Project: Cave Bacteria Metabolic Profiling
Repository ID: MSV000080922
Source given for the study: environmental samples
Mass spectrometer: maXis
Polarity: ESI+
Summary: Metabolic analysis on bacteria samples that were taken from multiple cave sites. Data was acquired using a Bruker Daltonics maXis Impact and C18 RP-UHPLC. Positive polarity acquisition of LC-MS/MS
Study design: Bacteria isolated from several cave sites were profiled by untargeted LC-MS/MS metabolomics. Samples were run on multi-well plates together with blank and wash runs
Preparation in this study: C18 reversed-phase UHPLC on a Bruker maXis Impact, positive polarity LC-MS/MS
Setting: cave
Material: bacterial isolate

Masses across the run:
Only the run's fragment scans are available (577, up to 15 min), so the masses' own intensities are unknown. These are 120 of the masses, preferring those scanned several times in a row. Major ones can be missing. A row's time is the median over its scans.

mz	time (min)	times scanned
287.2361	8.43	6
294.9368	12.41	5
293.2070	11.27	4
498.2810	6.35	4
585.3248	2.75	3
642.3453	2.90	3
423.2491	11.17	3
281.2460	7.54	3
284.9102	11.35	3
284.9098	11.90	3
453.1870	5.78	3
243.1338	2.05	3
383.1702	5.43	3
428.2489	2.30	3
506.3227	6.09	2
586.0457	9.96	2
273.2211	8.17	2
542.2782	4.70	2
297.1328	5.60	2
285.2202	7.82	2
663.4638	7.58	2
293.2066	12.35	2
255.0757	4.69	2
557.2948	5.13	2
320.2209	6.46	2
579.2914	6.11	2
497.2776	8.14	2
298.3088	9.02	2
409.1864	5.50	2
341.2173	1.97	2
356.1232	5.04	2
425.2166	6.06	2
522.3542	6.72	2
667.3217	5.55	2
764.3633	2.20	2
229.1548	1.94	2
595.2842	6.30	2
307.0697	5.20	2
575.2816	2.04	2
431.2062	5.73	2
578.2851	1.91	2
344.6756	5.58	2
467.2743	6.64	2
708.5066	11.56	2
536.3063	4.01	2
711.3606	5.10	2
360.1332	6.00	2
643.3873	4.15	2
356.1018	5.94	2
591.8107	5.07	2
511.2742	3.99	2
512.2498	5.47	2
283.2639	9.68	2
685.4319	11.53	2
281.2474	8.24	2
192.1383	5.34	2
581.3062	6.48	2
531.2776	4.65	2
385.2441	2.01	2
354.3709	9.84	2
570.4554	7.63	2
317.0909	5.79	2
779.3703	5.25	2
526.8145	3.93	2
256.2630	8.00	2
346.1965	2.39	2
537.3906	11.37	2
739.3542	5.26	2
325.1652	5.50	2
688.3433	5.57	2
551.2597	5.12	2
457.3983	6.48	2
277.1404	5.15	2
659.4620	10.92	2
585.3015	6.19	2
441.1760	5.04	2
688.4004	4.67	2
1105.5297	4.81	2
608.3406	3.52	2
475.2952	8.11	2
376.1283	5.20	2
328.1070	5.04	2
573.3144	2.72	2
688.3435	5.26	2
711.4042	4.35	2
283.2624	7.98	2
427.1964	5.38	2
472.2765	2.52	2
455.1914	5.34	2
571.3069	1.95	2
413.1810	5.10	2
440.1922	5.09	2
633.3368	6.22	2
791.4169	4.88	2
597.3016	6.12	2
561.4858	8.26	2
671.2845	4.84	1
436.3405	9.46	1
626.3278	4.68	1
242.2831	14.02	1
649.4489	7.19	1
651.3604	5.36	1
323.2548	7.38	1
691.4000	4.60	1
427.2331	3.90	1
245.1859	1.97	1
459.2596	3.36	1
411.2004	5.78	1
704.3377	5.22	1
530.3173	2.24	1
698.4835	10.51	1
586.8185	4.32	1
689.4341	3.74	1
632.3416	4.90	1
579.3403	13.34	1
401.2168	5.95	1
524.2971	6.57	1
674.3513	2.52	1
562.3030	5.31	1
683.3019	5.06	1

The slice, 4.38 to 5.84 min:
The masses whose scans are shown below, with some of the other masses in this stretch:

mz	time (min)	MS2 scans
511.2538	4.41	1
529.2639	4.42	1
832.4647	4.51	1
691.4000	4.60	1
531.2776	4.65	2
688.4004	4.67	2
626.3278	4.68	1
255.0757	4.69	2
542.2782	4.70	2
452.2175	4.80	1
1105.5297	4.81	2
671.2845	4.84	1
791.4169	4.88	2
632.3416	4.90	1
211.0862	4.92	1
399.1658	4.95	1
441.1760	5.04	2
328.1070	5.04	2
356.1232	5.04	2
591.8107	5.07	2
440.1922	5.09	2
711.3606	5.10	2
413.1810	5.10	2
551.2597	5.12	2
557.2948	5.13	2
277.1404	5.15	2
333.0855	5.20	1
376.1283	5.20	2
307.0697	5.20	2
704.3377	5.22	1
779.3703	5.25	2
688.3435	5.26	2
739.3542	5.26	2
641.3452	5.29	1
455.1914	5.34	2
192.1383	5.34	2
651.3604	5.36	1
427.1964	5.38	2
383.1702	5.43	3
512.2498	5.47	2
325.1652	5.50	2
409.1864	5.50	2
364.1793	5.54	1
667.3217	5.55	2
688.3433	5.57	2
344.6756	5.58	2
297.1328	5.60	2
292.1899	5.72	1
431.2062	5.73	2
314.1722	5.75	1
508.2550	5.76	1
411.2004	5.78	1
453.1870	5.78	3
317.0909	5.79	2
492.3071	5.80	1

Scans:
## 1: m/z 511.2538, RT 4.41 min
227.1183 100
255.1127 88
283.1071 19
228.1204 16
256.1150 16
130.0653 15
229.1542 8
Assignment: Likely formula C27H34N4O6 ([M+H]+, ion C27H35N4O6+). Confidence 0.96.
Peak assignments: 283.1071 C16H15N2O3+; 255.1127 C15H15N2O2+; 229.1542 C11H21N2O3+; 227.1183 C14H15N2O+; 130.0653 C9H8N+

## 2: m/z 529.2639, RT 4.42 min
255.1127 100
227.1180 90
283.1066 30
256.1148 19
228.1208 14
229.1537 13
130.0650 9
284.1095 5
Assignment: Ion formula C27H37N4O7+; adduct and structure open. Another ion of the same compound would help confirm this. Confidence 0.90.
Peak assignments: 255.1127 C15H15N2O2+; 229.1537 C11H21N2O3+; 227.1180 C14H15N2O+; 130.0650 C9H8N+

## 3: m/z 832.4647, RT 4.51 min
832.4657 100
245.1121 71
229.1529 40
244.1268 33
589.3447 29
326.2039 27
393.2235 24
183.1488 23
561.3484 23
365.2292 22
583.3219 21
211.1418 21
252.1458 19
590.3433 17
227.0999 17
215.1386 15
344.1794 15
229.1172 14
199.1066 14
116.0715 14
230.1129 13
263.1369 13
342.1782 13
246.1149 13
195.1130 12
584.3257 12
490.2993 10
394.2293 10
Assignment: Low-mass fragments fit 116.0715 C5H10NO2+.

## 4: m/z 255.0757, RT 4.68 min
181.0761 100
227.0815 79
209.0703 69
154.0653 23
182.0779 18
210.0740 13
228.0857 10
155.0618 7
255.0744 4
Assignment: Ion formula C14H11N2O3+; adduct and structure open. Confidence 1.00.
Peak assignments: 255.0744 C14H11N2O3+ (precursor); 227.0815 C13H11N2O2+ (loss of CO); 209.0703 C13H9N2O+ (loss of CH2O2); 181.0761 C12H9N2+ (loss of C2H2O3); 155.0618 C10H7N2+ (loss of C4H4O3); 154.0653 C11H8N+ (loss of C3H3NO3)

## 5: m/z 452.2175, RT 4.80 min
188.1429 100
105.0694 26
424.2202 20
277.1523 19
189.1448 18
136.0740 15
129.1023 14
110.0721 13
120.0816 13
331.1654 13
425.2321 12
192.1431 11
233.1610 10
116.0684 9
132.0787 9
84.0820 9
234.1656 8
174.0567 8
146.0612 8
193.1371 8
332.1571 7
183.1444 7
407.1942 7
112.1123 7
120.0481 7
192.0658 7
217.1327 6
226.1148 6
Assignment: Precursor loses CO to 424.2202. Low-mass fragments fit 112.1123 C7H14N+, 84.0820 C5H10N+.

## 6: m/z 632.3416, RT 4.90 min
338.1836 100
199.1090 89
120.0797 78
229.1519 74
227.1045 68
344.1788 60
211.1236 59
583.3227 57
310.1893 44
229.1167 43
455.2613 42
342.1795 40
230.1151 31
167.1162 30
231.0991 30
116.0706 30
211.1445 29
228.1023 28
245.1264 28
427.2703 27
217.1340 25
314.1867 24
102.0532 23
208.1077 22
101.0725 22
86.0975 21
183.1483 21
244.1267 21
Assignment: Low-mass fragments fit 116.0706 C5H10NO2+, 102.0532 C4H8NO2+, 101.0725 C4H9N2O+, 86.0975 C5H12N+. Possible markers: 86.0975 (leucine or isoleucine immonium).

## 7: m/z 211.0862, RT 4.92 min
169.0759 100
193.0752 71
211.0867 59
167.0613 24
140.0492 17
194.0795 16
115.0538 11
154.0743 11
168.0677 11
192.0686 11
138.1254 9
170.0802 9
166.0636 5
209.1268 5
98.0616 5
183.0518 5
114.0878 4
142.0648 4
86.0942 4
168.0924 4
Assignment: C13H10N2O, [M+H]+: 1-acetyl beta carboline or an isomer (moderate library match). CC(=O)c1nccc2c1[nH]c1ccccc12. (Alkaloids and derivatives > Harmala alkaloids).
Peak assignments: 211.0867 C13H11N2O+ (precursor); 193.0752 C13H9N2+ (loss of H2O); 169.0759 C11H9N2+ (loss of C2H2O); 167.0613 C11H7N2+ (loss of C2H4O); 166.0636 C12H8N+ (loss of CH3NO)

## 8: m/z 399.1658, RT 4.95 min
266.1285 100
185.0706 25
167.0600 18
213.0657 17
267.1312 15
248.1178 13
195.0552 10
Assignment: Likely formula C20H22N4O5 ([M+H]+, ion C20H23N4O5+). Confidence 0.99.
Candidates for C20H22N4O5 [M+H]+, with the chance of each: CC(C)C(NC(=O)c1cc2c(cn1)[nH]c1ccccc12)C(=O)NC(CO)C(=O)O (in silico) 0.20; other 0.80
Peak assignments: 266.1285 C16H16N3O+ (loss of C4H7NO4); 248.1178 C16H14N3+ (loss of C4H9NO5); 213.0657 C12H9N2O2+ (loss of C8H14N2O3); 195.0552 C12H7N2O+; 185.0706 C11H9N2O+; 167.0600 C11H7N2+

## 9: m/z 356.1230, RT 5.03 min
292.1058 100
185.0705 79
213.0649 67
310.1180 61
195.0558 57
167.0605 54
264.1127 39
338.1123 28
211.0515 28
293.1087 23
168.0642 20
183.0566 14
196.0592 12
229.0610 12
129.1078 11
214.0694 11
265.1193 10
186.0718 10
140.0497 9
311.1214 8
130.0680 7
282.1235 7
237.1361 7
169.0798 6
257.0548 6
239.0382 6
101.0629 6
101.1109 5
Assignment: Likely formula C18H17N3O5 ([M+H]+, ion C18H18N3O5+). Confidence 0.91.
Candidates for C18H17N3O5 [M+H]+, with the chance of each: CC(C)C(NC(=O)c1nc(C(=O)O)cc2c1[nH]c1ccccc12)C(=O)O (in silico) 0.21; other 0.79
Peak assignments: 338.1123 C18H16N3O4+ (loss of H2O); 310.1180 C17H16N3O3+ (loss of CH2O2); 292.1058 C17H14N3O2+ (loss of CH2O2 + H2O); 282.1235 C16H16N3O2+ (loss of C2H2O3); 264.1127 C16H14N3O+ (loss of C2H4O4); 257.0548 C13H9N2O4+ (loss of C5H9NO); 237.1361 C16H17N2+ (loss of C2HNO5); 229.0610 C12H9N2O3+ (loss of C6H9NO2); 213.0649 C12H9N2O2+ (loss of C6H9NO3); 211.0515 C12H7N2O2+ (loss of C6H11NO3); 195.0558 C12H7N2O+ (loss of C6H11NO4); 185.0705 C11H9N2O+ (loss of C7H9NO4); 183.0566 C11H7N2O+ (loss of C7H11NO4); 167.0605 C11H7N2+ (loss of C7H11NO5); 140.0497 C10H6N+

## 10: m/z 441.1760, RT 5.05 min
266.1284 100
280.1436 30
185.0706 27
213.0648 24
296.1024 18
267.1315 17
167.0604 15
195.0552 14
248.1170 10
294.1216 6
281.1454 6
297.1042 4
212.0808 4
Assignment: Likely formula C22H24N4O6 ([M+H]+, ion C22H25N4O6+). Confidence 0.97. Class: Carboxylic acids and derivatives.
Candidates for C22H24N4O6 [M+H]+, with the chance of each: CC(C)C(NC(=O)c1cc2c(cn1)[nH]c1ccccc12)C(=O)NC(CCC(=O)O)C(=O)O (in silico) 0.22; other 0.78
Peak assignments: 296.1024 C16H14N3O3+ (loss of C6H11NO3); 294.1216 C17H16N3O2+ (loss of C5H9NO4); 280.1436 C17H18N3O+ (loss of C5H7NO5); 266.1284 C16H16N3O+ (loss of C6H9NO5); 248.1170 C16H14N3+ (loss of C6H11NO6); 213.0648 C12H9N2O2+; 212.0808 C12H10N3O+; 195.0552 C12H7N2O+; 185.0706 C11H9N2O+; 167.0604 C11H7N2+

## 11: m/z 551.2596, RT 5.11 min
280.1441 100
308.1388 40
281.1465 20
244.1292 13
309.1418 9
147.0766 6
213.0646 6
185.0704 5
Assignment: Likely formula C28H34N6O6 ([M+H]+, ion C28H35N6O6+). Confidence 0.95. Class: Carboxylic acids and derivatives.
Peak assignments: 280.1441 C17H18N3O+; 244.1292 C10H18N3O4+; 213.0646 C12H9N2O2+; 185.0704 C11H9N2O+; 147.0766 C5H11N2O3+

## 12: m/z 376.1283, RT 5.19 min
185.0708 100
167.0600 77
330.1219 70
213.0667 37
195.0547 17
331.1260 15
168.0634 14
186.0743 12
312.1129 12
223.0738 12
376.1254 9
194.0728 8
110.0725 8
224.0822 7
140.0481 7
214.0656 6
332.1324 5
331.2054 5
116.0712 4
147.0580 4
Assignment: Likely formula C21H17N3O4 ([M+H]+, ion C21H18N3O4+). Confidence 0.97.
Candidates for C21H17N3O4 [M+H]+, with the chance of each: O=C(NC(Cc1ccc(O)cc1)C(=O)O)c1cc2c(cn1)[nH]c1ccccc12 0.17; O=C(NC(Cc1ccc(O)cc1)C(=O)O)c1nccc2c1[nH]c1ccccc12 (in silico) 0.16; other 0.67
Peak assignments: 376.1254 C21H18N3O4+ (precursor); 330.1219 C20H16N3O2+ (loss of CH2O2); 312.1129 C20H14N3O+ (loss of CH2O2 + H2O); 224.0822 C13H10N3O+ (loss of C8H8O3); 213.0667 C12H9N2O2+ (loss of C9H9NO2); 195.0547 C12H7N2O+ (loss of C9H11NO3); 185.0708 C11H9N2O+ (loss of C10H9NO3); 167.0600 C11H7N2+; 140.0481 C10H6N+; 116.0712 C5H10NO2+

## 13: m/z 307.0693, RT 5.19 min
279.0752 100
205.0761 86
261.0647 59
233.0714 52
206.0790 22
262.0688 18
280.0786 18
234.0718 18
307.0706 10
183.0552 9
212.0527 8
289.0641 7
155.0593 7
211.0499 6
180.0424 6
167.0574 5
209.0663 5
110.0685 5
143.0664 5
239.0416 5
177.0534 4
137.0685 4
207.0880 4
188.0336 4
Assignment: Likely formula C17H10N2O4 ([M+H]+, ion C17H11N2O4+). Confidence 0.96. Class: Harmala alkaloids.
Candidates for C17H10N2O4 [M+H]+, with the chance of each: O=C(O)c1cc2c([nH]c3ccccc32)c(C(=O)c2ccco2)n1 (in silico) 0.14; O=Cc1ccc(-c2nc(C(=O)O)cc3c2[nH]c2ccccc23)o1 (in silico) 0.03; other 0.83
Peak assignments: 307.0706 C17H11N2O4+ (precursor); 279.0752 C16H11N2O3+ (loss of CO); 261.0647 C16H9N2O2+ (loss of CH2O2); 233.0714 C15H9N2O+ (loss of C2H2O3); 211.0499 C12H7N2O2+ (loss of C5H4O2); 205.0761 C14H9N2+ (loss of C3H2O4); 188.0336 C10H6NO3+ (loss of C7H5NO); 183.0552 C11H7N2O+ (loss of C6H4O3); 155.0593 C10H7N2+ (loss of C7H4O4)

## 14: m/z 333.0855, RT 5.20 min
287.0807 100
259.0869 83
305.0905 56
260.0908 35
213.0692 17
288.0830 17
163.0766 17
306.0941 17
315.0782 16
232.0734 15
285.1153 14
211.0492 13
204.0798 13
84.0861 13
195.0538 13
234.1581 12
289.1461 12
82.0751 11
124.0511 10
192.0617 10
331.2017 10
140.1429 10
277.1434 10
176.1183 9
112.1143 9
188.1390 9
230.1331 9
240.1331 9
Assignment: Best ion formula, uncertain: C19H13N2O4+. Confidence 0.57.
Candidates for C19H12N2O4 [M+H]+, with the chance of each: O=C(O)C1=C2C(O)=Nc3cccc(c32)C2(C1)C(O)=Nc1ccccc12 0.31; other 0.69
Peak assignments: 315.0782 C19H11N2O3+ (loss of H2O); 305.0905 C18H13N2O3+ (loss of CO); 287.0807 C18H11N2O2+ (loss of CH2O2); 259.0869 C17H11N2O+ (loss of C2H2O3); 213.0692 C17H9+ (loss of C2H4N2O4); 211.0492 C12H7N2O2+ (loss of C7H6O2); 204.0798 C15H10N+ (loss of C4H3NO4); 195.0538 C12H7N2O+ (loss of C7H6O3)

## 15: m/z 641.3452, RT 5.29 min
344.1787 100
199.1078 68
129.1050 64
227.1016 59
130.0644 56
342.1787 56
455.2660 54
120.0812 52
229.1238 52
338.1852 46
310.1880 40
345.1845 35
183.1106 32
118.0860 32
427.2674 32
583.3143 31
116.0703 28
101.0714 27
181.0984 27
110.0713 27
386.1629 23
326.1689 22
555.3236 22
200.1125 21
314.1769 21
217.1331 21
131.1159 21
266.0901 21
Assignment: Low-mass fragments fit 118.0860 C5H12NO2+, 116.0703 C5H10NO2+, 101.0714 C4H9N2O+.

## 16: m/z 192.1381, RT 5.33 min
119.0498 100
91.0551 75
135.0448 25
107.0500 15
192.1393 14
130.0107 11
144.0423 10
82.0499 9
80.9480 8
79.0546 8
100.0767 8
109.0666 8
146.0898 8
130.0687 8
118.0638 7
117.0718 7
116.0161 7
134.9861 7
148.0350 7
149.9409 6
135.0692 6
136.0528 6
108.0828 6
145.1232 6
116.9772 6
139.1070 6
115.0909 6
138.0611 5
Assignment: Ion formula C12H18NO+; adduct and structure open. Confidence 0.99. Class: Benzene and substituted derivatives.
Peak assignments: 192.1393 C12H18NO+ (precursor); 119.0498 C8H7O+ (loss of C4H11N); 118.0638 C8H8N+ (loss of C4H10O); 109.0666 C7H9O+ (loss of C5H9N); 107.0500 C7H7O+ (loss of C5H11N); 100.0767 C5H10NO+ (loss of C7H8); 91.0551 C7H7+ (loss of C5H11NO); 79.0546 C6H7+ (loss of C6H11NO)

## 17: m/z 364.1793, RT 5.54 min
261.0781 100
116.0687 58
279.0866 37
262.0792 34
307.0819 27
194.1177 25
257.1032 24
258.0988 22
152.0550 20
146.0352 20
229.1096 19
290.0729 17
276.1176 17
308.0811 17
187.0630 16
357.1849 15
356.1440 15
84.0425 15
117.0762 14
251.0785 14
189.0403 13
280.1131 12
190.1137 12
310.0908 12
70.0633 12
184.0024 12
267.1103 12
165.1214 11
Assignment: Candidate ion formulas, none certain: C16H30NO6S+, score 0.09. Low-mass fragments fit 165.1214 C6H17N2O3+, 116.0687 C5H10NO2+, 70.0633 C4H8N+.

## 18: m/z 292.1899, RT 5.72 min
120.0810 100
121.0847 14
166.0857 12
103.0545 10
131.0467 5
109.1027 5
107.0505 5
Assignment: C17H25NO3, [M+H]+: Phe-C8:0 or an isomer (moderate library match). C(CCC)CCCC(=O)NC(Cc1ccccc1)C(=O)O.
Peak assignments: 166.0857 C9H12NO2+ (loss of C8H14O); 120.0810 C8H10N+ (loss of C9H16O3); 107.0505 C7H7O+ (loss of C10H19NO2); 103.0545 C8H7+ (loss of C9H19NO3)

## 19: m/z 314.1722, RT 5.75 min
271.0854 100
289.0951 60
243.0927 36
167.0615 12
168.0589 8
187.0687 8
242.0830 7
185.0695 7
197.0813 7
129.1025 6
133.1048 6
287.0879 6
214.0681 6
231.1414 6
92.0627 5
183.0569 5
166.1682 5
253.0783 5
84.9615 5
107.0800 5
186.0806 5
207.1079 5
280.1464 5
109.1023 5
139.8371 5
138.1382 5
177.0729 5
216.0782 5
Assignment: Comes out with scan 18, and together they fit one molecule, C17H25NO3, as [M+H]+ there and [M+Na]+ here. So this ion is probably C17H25NNaO3+.

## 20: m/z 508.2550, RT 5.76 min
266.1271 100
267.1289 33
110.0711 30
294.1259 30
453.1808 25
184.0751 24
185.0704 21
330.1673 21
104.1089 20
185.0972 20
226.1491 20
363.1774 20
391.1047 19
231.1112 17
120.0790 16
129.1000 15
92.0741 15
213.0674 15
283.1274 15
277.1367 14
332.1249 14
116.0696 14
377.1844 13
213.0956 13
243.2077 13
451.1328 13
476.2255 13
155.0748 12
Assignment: Precursor loses CH4O to 476.2255. Low-mass fragments fit 116.0696 C5H10NO2+.

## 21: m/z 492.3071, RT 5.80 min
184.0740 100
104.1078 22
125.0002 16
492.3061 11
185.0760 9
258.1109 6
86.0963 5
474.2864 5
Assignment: lysophosphatidylcholine; LPC 16:2; C24H46NO7P; [M+H]+.
Peak assignments: 492.3061 C24H47NO7P+ (precursor); 125.0002 C2H6O4P+; 104.1078 C5H14NO+; 86.0963 C5H12N+

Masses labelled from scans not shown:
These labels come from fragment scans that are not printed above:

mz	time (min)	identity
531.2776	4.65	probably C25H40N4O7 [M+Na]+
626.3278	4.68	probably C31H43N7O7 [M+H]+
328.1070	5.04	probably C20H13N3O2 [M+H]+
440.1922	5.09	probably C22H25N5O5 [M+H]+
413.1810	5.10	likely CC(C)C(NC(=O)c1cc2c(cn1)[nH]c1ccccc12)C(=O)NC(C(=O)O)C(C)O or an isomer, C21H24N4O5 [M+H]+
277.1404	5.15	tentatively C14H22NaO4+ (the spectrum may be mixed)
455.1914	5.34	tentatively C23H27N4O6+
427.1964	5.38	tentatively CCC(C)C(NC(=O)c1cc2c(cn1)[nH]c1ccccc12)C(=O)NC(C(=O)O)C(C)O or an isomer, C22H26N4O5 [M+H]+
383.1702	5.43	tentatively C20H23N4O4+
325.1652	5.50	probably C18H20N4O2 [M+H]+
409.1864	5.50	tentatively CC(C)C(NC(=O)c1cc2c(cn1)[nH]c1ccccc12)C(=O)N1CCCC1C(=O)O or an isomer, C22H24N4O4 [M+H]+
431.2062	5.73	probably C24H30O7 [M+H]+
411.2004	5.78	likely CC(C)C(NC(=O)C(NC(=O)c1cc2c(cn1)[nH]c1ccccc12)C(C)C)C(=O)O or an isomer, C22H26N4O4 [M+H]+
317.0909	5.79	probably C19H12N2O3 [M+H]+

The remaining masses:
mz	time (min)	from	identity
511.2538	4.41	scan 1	probably C27H34N4O6 [M+H]+
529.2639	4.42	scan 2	probably C27H37N4O7+
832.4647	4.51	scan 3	unknown
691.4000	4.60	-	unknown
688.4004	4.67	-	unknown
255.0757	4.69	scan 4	C14H11N2O3+
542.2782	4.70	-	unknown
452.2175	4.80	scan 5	unknown
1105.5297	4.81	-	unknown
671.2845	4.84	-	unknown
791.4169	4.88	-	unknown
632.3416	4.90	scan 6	unknown
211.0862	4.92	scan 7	tentatively 1-acetyl beta carboline or an isomer, C13H10N2O [M+H]+
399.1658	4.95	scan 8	probably C20H22N4O5 [M+H]+
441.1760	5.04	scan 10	probably C22H24N4O6 [M+H]+
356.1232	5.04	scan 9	probably C18H17N3O5 [M+H]+
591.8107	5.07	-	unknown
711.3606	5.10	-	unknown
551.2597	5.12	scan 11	probably C28H34N6O6 [M+H]+
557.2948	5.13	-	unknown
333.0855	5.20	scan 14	tentatively C19H13N2O4+
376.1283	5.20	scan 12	probably C21H17N3O4 [M+H]+
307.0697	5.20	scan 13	probably C17H10N2O4 [M+H]+
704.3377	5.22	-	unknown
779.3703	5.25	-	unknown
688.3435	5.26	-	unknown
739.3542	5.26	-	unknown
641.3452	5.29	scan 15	unknown
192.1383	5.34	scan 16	C12H18NO+
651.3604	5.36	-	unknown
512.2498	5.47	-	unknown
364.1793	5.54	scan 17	unknown
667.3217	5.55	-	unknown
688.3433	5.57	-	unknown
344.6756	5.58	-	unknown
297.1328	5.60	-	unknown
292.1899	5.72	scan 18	tentatively Phe-C8:0 or an isomer, C17H25NO3 [M+H]+
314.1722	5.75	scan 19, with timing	probably [M+Na]+ of the molecule that gives 292.1899 (tentatively Phe-C8:0 or an isomer)
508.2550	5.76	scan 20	unknown
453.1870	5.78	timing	probably [M+Na]+ of the molecule that gives 431.2062 (C24H30O7)
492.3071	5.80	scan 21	LPC 16:2, C24H46NO7P [M+H]+

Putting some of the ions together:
- At 5.72 min, 2 masses probably come from one molecule, tentatively Phe-C8:0 or an isomer (C17H25NO3): 292.1899 [M+H]+ and 314.1722 [M+Na]+.
- At 5.73 min, 2 masses probably come from one molecule, C24H30O7: 431.2062 [M+H]+ and 453.1870 [M+Na]+.